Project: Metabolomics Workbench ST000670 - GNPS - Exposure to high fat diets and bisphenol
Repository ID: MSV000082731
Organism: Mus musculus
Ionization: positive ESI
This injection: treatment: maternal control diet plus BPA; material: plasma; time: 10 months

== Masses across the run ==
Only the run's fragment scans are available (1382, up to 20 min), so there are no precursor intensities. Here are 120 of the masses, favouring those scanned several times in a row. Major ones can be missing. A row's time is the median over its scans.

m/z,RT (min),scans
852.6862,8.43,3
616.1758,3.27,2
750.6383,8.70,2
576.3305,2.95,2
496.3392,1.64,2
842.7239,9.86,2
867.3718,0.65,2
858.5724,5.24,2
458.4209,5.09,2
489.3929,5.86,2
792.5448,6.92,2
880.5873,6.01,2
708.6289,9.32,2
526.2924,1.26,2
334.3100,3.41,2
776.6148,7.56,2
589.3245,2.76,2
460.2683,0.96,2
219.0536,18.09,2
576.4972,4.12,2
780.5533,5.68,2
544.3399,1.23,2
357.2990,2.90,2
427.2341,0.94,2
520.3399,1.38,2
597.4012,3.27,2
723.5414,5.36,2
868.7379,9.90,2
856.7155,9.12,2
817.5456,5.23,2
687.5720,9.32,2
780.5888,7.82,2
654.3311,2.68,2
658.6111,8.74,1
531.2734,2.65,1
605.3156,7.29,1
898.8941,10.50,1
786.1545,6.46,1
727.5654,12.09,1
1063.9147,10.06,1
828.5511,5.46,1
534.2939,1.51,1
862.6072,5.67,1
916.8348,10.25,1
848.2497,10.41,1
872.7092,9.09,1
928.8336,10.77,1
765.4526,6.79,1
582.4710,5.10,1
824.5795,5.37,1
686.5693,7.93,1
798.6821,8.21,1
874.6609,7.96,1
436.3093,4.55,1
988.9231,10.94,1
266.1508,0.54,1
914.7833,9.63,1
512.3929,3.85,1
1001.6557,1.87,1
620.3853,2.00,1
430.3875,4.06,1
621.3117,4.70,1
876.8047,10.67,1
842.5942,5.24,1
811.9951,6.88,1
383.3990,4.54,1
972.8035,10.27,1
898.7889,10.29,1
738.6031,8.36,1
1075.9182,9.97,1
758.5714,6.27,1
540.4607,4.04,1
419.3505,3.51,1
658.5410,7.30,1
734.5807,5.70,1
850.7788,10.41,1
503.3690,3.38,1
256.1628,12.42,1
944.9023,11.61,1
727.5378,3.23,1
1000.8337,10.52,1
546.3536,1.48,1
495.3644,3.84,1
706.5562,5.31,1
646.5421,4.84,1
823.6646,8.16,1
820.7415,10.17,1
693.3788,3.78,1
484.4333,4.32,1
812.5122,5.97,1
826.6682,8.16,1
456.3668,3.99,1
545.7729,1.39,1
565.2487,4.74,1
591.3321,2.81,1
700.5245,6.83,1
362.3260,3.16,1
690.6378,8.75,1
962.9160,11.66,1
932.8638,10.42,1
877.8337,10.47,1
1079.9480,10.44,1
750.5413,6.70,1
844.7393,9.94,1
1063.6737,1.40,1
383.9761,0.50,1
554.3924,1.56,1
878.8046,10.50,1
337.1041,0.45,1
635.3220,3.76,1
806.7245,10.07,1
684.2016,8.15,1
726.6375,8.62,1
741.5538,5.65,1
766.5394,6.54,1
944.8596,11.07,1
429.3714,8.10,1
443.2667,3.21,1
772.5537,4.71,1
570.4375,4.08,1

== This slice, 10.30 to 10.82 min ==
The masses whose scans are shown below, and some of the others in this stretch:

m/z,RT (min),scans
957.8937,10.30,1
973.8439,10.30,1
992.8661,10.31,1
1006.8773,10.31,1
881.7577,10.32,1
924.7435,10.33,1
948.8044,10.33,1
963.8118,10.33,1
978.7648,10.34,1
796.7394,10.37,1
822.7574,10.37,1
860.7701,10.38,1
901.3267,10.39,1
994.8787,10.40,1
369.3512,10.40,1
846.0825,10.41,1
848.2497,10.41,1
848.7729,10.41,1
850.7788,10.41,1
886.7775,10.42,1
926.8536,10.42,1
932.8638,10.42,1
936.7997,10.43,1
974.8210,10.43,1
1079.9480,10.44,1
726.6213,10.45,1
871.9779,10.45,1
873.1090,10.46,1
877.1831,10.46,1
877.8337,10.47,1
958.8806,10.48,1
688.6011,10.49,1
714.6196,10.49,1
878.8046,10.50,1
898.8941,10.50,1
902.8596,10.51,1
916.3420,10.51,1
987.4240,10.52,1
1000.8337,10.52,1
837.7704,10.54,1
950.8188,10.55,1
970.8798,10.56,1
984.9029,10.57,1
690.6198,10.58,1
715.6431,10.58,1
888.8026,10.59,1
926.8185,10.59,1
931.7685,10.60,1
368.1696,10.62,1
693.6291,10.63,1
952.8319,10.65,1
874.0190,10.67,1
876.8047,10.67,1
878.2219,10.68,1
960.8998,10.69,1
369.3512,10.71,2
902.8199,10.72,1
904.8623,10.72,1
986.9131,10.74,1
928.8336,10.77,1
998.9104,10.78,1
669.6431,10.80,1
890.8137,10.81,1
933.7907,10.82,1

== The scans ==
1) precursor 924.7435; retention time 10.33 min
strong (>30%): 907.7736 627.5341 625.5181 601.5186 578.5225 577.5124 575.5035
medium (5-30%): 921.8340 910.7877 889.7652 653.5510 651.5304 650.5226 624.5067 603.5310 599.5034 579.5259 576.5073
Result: Ion formula probably C56H103KNO6+. Another ion of the same compound would help confirm this. Confidence 0.56.
Fragment ions: 575.5035: C37H67O4+; 576.5073: C35H71KNO2+; 578.5225: C35H73KNO2+; 579.5259: C39H72K+; 599.5034: C39H67O4+; 601.5186: C39H69O4+; 624.5067: C39H71KNO2+; 627.5341: C41H71O4+; 650.5226: C41H73KNO2+; 651.5304: C38H76KO5+

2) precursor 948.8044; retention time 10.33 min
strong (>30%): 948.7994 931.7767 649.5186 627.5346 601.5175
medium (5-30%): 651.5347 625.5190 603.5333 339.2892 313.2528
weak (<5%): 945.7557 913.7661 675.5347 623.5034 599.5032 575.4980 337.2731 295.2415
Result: [M+NH4]+ of TG 58:8, C61H102O6 (rule-based lipid annotation).
Fragment ions: 313.2528: C22H33O+; 337.2731: C21H37O3+; 339.2892: C21H39O3+; 575.4980: C37H67O4+; 599.5032: C39H67O4+; 601.5175: C39H69O4+; 603.5333: C39H71O4+; 623.5034: C41H67O4+; 625.5190: C41H69O4+; 627.5346: C41H71O4+; 649.5186: C43H69O4+; 651.5347: C43H71O4+; 675.5347: C45H71O4+; 913.7661: C61H101O5+ (H2O + NH3 lost); 931.7767: C61H103O6+ (NH3 lost); 948.7994: C61H106NO6+ (precursor)

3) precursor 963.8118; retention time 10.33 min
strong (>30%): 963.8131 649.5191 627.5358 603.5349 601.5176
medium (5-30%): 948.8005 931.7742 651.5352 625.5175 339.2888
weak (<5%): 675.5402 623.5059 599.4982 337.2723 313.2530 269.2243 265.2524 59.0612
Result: The ion is C61H107N2O6+. Another ion of the same compound would help confirm this. Confidence 0.92.
Fragment ions: 59.0612: C2H7N2+; 339.2888: C21H39O3+; 627.5358: C41H71O4+; 675.5402: C44H71N2O3+; 963.8131: C61H107N2O6+ (precursor)

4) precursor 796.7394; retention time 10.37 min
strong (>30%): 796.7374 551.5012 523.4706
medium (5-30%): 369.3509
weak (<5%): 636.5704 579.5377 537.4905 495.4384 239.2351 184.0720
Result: [M+NH4]+ of TG 46:0, C49H94O6 (rule-based lipid annotation).
Fragment ions: 369.3509: C27H45+; 523.4706: C33H63O4+; 551.5012: C35H67O4+; 796.7374: C49H98NO6+ (precursor)

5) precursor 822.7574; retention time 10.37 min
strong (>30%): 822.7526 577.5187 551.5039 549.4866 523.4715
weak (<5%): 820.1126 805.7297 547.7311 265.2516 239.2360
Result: Lipid: TG 48:1 (C51H96O6, [M+NH4]+).
Fragment ions: 523.4715: C33H63O4+; 549.4866: C35H65O4+; 551.5039: C35H67O4+; 577.5187: C37H69O4+; 822.7526: C51H100NO6+ (precursor)

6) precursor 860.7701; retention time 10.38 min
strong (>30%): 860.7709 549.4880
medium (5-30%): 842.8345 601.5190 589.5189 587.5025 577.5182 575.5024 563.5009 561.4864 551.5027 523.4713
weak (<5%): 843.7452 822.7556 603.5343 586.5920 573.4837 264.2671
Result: [M+NH4]+ of TG 51:3, C54H98O6 (rule-based lipid annotation).
Fragment ions: 523.4713: C33H63O4+; 549.4880: C35H65O4+; 551.5027: C35H67O4+; 561.4864: C36H65O4+; 563.5009: C36H67O4+; 573.4837: C37H65O4+; 575.5024: C37H67O4+; 577.5182: C37H69O4+; 587.5025: C38H67O4+; 589.5189: C38H69O4+; 601.5190: C39H69O4+; 603.5343: C39H71O4+; 822.7556: C51H100NO6+ (C3H2 lost); 843.7452: C54H99O6+ (NH3 lost); 860.7709: C54H102NO6+ (precursor)

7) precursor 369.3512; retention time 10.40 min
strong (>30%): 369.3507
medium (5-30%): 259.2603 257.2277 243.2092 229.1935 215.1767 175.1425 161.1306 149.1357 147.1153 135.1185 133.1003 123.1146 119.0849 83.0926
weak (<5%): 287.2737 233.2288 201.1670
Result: The ion is C27H45+. Confidence 1.00.
Fragment ions: 119.0849: C9H11+; 133.1003: C10H13+; 147.1153: C11H15+; 161.1306: C12H17+; 229.1935: C17H25+ (C10H20 lost); 243.2092: C18H27+ (C9H18 lost); 257.2277: C19H29+ (C8H16 lost); 287.2737: C21H35+ (C6H10 lost); 369.3507: C27H45+ (precursor)

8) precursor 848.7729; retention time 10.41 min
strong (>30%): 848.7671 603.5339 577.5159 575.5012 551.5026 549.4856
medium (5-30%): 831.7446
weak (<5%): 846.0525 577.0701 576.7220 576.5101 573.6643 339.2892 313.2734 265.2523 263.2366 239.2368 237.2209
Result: Level 3: TG 50:2 | C53H98O6 | [M+NH4]+. Sum composition; the individual chains are not resolved.
Fragment ions: 549.4856: C35H65O4+; 551.5026: C35H67O4+; 575.5012: C37H67O4+; 577.5159: C37H69O4+; 603.5339: C39H71O4+; 831.7446: C53H99O6+ (NH3 lost); 848.7671: C53H102NO6+ (precursor)

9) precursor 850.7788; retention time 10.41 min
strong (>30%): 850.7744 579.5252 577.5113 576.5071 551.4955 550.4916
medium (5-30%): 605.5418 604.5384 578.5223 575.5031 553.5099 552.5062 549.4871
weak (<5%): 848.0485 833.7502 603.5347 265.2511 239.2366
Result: The ion is C53H102NO6+. Confidence 0.92. Likely class: Glycerolipids. What was isolated is the M+2 isotope of that ion.

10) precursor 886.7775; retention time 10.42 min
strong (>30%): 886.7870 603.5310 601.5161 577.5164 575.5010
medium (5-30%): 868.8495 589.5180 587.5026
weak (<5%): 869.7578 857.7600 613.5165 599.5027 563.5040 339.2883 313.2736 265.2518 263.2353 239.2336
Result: Ion C56H104NO6+, likely [M+NH4]+ of C56H100O6; structure open. Confidence 0.99.
Fragment ions: 265.2518: C18H33O+; 575.5010: C37H67O4+; 577.5164: C37H69O4+; 587.5026: C38H67O4+; 589.5180: C38H69O4+; 601.5161: C39H69O4+; 603.5310: C39H71O4+; 886.7870: C56H104NO6+ (precursor)

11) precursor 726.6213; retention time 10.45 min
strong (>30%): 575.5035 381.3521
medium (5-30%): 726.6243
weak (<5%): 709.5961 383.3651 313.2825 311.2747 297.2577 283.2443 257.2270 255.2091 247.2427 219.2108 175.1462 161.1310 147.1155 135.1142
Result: The ion is C50H80NO2+. Confidence 0.91.
Fragment ions: 381.3521: C28H45+; 726.6243: C50H80NO2+ (precursor)

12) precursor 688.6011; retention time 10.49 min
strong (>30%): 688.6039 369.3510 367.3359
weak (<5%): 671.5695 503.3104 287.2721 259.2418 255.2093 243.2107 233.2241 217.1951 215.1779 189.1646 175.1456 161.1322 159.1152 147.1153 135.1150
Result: [M+NH4]+ of CE 20:5, C47H74O2 (rule-based lipid annotation).
Fragment ions: 367.3359: C27H43+; 369.3510: C27H45+; 688.6039: C47H78NO2+ (precursor)

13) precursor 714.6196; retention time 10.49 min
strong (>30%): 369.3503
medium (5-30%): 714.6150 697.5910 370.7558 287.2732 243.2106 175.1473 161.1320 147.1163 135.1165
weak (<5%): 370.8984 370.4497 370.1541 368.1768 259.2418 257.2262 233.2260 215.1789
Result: cholesteryl ester; CE 22:6; C49H76O2; [M+NH4]+.
Fragment ions: 135.1165: C10H15+; 147.1163: C11H15+; 161.1320: C12H17+; 175.1473: C13H19+; 233.2260: C17H29+; 243.2106: C18H27+; 257.2262: C19H29+; 259.2418: C19H31+; 287.2732: C21H35+; 369.3503: C27H45+; 697.5910: C49H77O2+ (NH3 lost); 714.6150: C49H80NO2+ (precursor)

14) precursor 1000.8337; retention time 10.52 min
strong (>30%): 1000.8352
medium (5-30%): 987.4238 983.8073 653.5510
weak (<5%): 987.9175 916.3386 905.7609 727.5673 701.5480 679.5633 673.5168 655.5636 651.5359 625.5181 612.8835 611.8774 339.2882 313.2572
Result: triacylglycerol; TG 62:10; C65H106O6; [M+NH4]+.
Fragment ions: 339.2882: C21H39O3+; 625.5181: C41H69O4+; 651.5359: C43H71O4+; 653.5510: C43H73O4+; 655.5636: C43H75O4+; 673.5168: C45H69O4+; 679.5633: C45H75O4+; 701.5480: C47H73O4+; 727.5673: C49H75O4+; 905.7609: C59H101O6+ (C6H9N lost); 983.8073: C65H107O6+ (NH3 lost); 1000.8352: C65H110NO6+ (precursor)

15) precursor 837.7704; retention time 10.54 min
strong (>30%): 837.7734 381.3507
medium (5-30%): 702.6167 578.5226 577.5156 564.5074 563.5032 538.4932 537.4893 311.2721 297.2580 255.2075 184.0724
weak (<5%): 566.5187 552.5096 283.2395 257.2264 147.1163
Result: Ion formula probably C56H101O4+. Confidence 0.58.
Fragment ions: 257.2264: C19H29+; 297.2580: C22H33+; 311.2721: C23H35+; 381.3507: C28H45+; 537.4893: C34H65O4+; 563.5032: C36H67O4+; 577.5156: C37H69O4+; 837.7734: C56H101O4+ (precursor)

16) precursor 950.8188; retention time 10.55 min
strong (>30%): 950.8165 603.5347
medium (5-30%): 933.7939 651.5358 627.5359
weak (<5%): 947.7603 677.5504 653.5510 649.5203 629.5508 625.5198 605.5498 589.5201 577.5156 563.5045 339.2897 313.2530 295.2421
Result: Lipid: TG 58:7 (C61H104O6, [M+NH4]+).
Fragment ions: 313.2530: C22H33O+; 339.2897: C21H39O3+; 603.5347: C39H71O4+; 605.5498: C39H73O4+; 625.5198: C41H69O4+; 627.5359: C41H71O4+; 629.5508: C41H73O4+; 649.5203: C43H69O4+; 651.5358: C43H71O4+; 933.7939: C61H105O6+ (NH3 lost); 950.8165: C61H108NO6+ (precursor)

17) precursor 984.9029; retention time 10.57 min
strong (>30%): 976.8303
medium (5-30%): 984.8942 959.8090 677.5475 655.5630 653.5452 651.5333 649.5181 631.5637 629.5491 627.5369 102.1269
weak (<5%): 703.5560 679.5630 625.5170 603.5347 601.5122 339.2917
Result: Ion formula probably C63H118NO6+. Some main peaks are unassigned, so the spectrum may be mixed.

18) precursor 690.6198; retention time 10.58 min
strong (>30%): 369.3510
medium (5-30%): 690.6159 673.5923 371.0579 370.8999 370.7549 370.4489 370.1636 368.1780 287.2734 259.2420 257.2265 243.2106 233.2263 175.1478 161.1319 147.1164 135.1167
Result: Level 3: CE 20:4 | C47H76O2 | [M+NH4]+.
Fragment ions: 135.1167: C10H15+; 147.1164: C11H15+; 161.1319: C12H17+; 175.1478: C13H19+; 233.2263: C17H29+; 243.2106: C18H27+; 257.2265: C19H29+; 259.2420: C19H31+; 287.2734: C21H35+; 369.3510: C27H45+; 673.5923: C47H77O2+ (NH3 lost); 690.6159: C47H80NO2+ (precursor)

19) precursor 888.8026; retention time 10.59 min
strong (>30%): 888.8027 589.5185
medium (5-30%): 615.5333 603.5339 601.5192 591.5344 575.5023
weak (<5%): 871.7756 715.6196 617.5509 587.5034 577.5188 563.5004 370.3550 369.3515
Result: triacylglycerol; TG 53:3; C56H102O6; [M+NH4]+.
Fragment ions: 369.3515: C27H45+; 575.5023: C37H67O4+; 577.5188: C37H69O4+; 589.5185: C38H69O4+; 591.5344: C38H71O4+; 601.5192: C39H69O4+; 603.5339: C39H71O4+; 615.5333: C40H71O4+; 617.5509: C40H73O4+; 715.6196: C46H83O5+ (C10H23NO lost); 871.7756: C56H103O6+ (NH3 lost); 888.8027: C56H106NO6+ (precursor)

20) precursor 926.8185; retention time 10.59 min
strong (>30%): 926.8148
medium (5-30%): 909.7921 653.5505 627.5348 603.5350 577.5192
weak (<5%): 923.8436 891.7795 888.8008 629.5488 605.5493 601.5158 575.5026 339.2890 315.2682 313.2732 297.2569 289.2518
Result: triacylglycerol; TG 56:5; C59H104O6; [M+NH4]+.
Fragment ions: 297.2569: C22H33+; 313.2732: C19H37O3+; 315.2682: C22H35O+; 339.2890: C21H39O3+; 575.5026: C37H67O4+; 577.5192: C37H69O4+; 601.5158: C39H69O4+; 603.5350: C39H71O4+; 605.5493: C39H73O4+; 627.5348: C41H71O4+; 629.5488: C41H73O4+; 653.5505: C43H73O4+; 888.8008: C56H106NO6+ (C3H2 lost); 891.7795: C59H103O5+ (H2O + NH3 lost); 909.7921: C59H105O6+ (NH3 lost); 926.8148: C59H108NO6+ (precursor)

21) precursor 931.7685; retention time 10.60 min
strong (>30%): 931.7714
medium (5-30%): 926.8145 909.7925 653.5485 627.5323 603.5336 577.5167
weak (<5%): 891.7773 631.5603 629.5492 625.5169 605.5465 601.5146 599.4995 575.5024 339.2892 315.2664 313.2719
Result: Elutes with scan 20, and the two masses fit one molecule, C59H104O6, as [M+NH4]+ there and [M+Na]+ here. That would make the ion C59H104NaO6+.

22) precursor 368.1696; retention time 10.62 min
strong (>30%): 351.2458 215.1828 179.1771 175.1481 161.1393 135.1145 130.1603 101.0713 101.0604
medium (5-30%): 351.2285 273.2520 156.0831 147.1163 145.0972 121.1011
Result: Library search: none. Formula: undetermined. Small ions: 161.1393 C6H17N4O+, 130.1603 C8H20N+, 121.1011 C9H13+, 101.0713 C4H9N2O+.

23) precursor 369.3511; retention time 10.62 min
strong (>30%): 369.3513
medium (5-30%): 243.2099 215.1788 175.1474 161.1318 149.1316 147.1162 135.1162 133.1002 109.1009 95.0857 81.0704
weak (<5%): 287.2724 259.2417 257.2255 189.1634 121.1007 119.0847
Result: The ion is C27H45+. Confidence 1.00. Likely class: Steroids and steroid derivatives.
Fragment ions: 81.0704: C6H9+; 95.0857: C7H11+; 109.1009: C8H13+; 119.0847: C9H11+; 121.1007: C9H13+; 133.1002: C10H13+; 135.1162: C10H15+; 147.1162: C11H15+; 149.1316: C11H17+; 161.1318: C12H17+; 175.1474: C13H19+ (C14H26 lost); 189.1634: C14H21+ (C13H24 lost); 215.1788: C16H23+ (C11H22 lost); 243.2099: C18H27+ (C9H18 lost); 257.2255: C19H29+ (C8H16 lost); 259.2417: C19H31+ (C8H14 lost); 287.2724: C21H35+ (C6H10 lost); 369.3513: C27H45+ (precursor)

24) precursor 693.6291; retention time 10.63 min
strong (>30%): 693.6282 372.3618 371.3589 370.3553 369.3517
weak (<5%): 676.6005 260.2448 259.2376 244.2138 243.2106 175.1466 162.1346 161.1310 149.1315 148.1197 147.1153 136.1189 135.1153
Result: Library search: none. Ranked ion formulas (unconfirmed): C46H81N2O2+, score 0.30.

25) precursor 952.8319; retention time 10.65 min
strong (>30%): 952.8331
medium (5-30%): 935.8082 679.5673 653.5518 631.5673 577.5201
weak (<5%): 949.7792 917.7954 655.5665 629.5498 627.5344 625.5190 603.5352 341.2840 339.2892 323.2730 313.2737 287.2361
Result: Lipid: TG 58:6 (C61H106O6, [M+NH4]+).
Fragment ions: 287.2361: C20H31O+; 313.2737: C19H37O3+; 323.2730: C24H35+; 339.2892: C21H39O3+; 341.2840: C24H37O+; 577.5201: C37H69O4+; 603.5352: C39H71O4+; 625.5190: C41H69O4+; 627.5344: C41H71O4+; 629.5498: C41H73O4+; 631.5673: C41H75O4+; 653.5518: C43H73O4+; 655.5665: C43H75O4+; 679.5673: C45H75O4+; 917.7954: C61H105O5+ (H2O + NH3 lost); 935.8082: C61H107O6+ (NH3 lost); 952.8331: C61H110NO6+ (precursor)

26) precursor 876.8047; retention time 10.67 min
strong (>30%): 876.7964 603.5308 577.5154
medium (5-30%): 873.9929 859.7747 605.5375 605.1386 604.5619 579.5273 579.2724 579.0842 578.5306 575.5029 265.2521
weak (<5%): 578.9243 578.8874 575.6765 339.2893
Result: triacylglycerol; TG 52:2; C55H102O6; [M+NH4]+. Sum composition; the individual chains are not resolved.
Fragment ions: 265.2521: C18H33O+; 575.5029: C37H67O4+; 577.5154: C37H69O4+; 603.5308: C39H71O4+; 604.5619: C39H74NO3+; 859.7747: C55H103O6+ (NH3 lost); 876.7964: C55H106NO6+ (precursor)

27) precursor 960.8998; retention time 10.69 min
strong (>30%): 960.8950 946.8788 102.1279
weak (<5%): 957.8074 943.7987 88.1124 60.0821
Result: Ion formula probably C61H118NO6+. Confidence 0.80.
Fragment ions: 946.8788: C60H116NO6+ (CH2 lost); 960.8950: C61H118NO6+ (precursor)

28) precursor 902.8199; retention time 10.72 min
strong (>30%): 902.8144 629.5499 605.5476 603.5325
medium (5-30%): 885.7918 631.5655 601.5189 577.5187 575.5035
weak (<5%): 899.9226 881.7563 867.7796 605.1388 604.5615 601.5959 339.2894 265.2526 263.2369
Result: triacylglycerol; TG 54:3; C57H104O6; [M+NH4]+.
Fragment ions: 575.5035: C37H67O4+; 577.5187: C37H69O4+; 601.5189: C39H69O4+; 603.5325: C39H71O4+; 605.5476: C39H73O4+; 629.5499: C41H73O4+; 631.5655: C41H75O4+; 885.7918: C57H105O6+ (NH3 lost); 902.8144: C57H108NO6+ (precursor)

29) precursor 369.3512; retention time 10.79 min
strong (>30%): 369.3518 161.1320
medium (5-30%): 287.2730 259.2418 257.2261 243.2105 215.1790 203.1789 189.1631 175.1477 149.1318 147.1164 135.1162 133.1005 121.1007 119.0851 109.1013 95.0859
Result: The ion is C27H45+. Confidence 1.00.
Fragment ions: 95.0859: C7H11+; 109.1013: C8H13+; 119.0851: C9H11+; 121.1007: C9H13+; 133.1005: C10H13+; 135.1162: C10H15+; 147.1164: C11H15+; 149.1318: C11H17+; 161.1320: C12H17+; 175.1477: C13H19+ (C14H26 lost); 189.1631: C14H21+ (C13H24 lost); 203.1789: C15H23+ (C12H22 lost); 215.1790: C16H23+ (C11H22 lost); 243.2105: C18H27+ (C9H18 lost); 257.2261: C19H29+ (C8H16 lost); 259.2418: C19H31+ (C8H14 lost); 287.2730: C21H35+ (C6H10 lost); 369.3518: C27H45+ (precursor)

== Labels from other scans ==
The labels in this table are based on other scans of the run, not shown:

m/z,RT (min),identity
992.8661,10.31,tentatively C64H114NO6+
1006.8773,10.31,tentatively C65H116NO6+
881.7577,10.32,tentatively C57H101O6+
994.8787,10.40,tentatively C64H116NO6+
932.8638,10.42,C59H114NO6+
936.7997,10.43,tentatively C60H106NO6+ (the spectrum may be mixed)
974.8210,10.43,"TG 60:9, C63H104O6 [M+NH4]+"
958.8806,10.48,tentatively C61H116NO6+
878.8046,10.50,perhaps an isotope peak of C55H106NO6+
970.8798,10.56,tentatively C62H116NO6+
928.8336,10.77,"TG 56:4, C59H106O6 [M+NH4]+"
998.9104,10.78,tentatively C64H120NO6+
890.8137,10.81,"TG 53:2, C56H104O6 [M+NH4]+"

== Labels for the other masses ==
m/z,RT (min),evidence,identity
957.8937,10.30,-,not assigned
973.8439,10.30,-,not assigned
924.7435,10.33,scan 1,tentatively C56H103KNO6+
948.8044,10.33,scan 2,"TG 58:8, C61H102O6 [M+NH4]+"
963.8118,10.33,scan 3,probably C61H107N2O6+
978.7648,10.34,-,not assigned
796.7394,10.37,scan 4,"TG 46:0, C49H94O6 [M+NH4]+"
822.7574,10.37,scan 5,"TG 48:1, C51H96O6 [M+NH4]+"
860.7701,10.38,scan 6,"TG 51:3, C54H98O6 [M+NH4]+"
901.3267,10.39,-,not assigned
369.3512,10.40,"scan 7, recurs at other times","C27H45+ (perhaps background, or a peak's tail)"
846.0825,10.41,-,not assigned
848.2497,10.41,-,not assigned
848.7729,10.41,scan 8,"TG 50:2, C53H98O6 [M+NH4]+"
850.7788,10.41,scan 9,perhaps an isotope peak of C53H102NO6+
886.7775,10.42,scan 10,probably C56H100O6 [M+NH4]+
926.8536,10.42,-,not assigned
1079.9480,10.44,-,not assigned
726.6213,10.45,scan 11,C50H80NO2+
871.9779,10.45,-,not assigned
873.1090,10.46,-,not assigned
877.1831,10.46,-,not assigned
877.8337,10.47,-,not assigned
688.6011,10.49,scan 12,"CE 20:5, C47H74O2 [M+NH4]+"
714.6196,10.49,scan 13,"CE 22:6, C49H76O2 [M+NH4]+"
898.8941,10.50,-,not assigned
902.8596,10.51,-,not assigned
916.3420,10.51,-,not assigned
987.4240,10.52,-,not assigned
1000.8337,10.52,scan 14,"TG 62:10, C65H106O6 [M+NH4]+"
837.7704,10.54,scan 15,tentatively C56H101O4+
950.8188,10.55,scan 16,"TG 58:7, C61H104O6 [M+NH4]+"
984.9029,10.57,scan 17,tentatively C63H118NO6+ (the spectrum may be mixed)
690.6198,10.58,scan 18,"CE 20:4, C47H76O2 [M+NH4]+"
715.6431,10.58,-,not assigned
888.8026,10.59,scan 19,"TG 53:3, C56H102O6 [M+NH4]+"
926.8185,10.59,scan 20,"TG 56:5, C59H104O6 [M+NH4]+"
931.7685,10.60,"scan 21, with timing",probably [M+Na]+ of the molecule that gives 926.8185 (TG 56:5)
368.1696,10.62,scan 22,not assigned
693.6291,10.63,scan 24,not assigned
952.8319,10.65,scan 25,"TG 58:6, C61H106O6 [M+NH4]+"
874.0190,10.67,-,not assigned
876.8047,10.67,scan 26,"TG 52:2, C55H102O6 [M+NH4]+"
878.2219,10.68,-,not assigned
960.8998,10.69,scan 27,tentatively C61H118NO6+
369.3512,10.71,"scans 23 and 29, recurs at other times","C27H45+ (perhaps background, or a peak's tail)"
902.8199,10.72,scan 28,"TG 54:3, C57H104O6 [M+NH4]+"
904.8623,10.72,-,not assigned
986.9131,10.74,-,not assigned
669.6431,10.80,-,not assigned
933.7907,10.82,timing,probably [M+Na]+ of the molecule that gives 928.8336 (TG 56:4)

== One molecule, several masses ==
- At 10.59 min, 2 masses probably come from one molecule, TG 56:5 (C59H104O6): 926.8185 [M+NH4]+ and 931.7685 [M+Na]+.
- At 10.77 min, 2 masses probably come from one molecule, TG 56:4 (C59H106O6): 928.8336 [M+NH4]+ and 933.7907 [M+Na]+.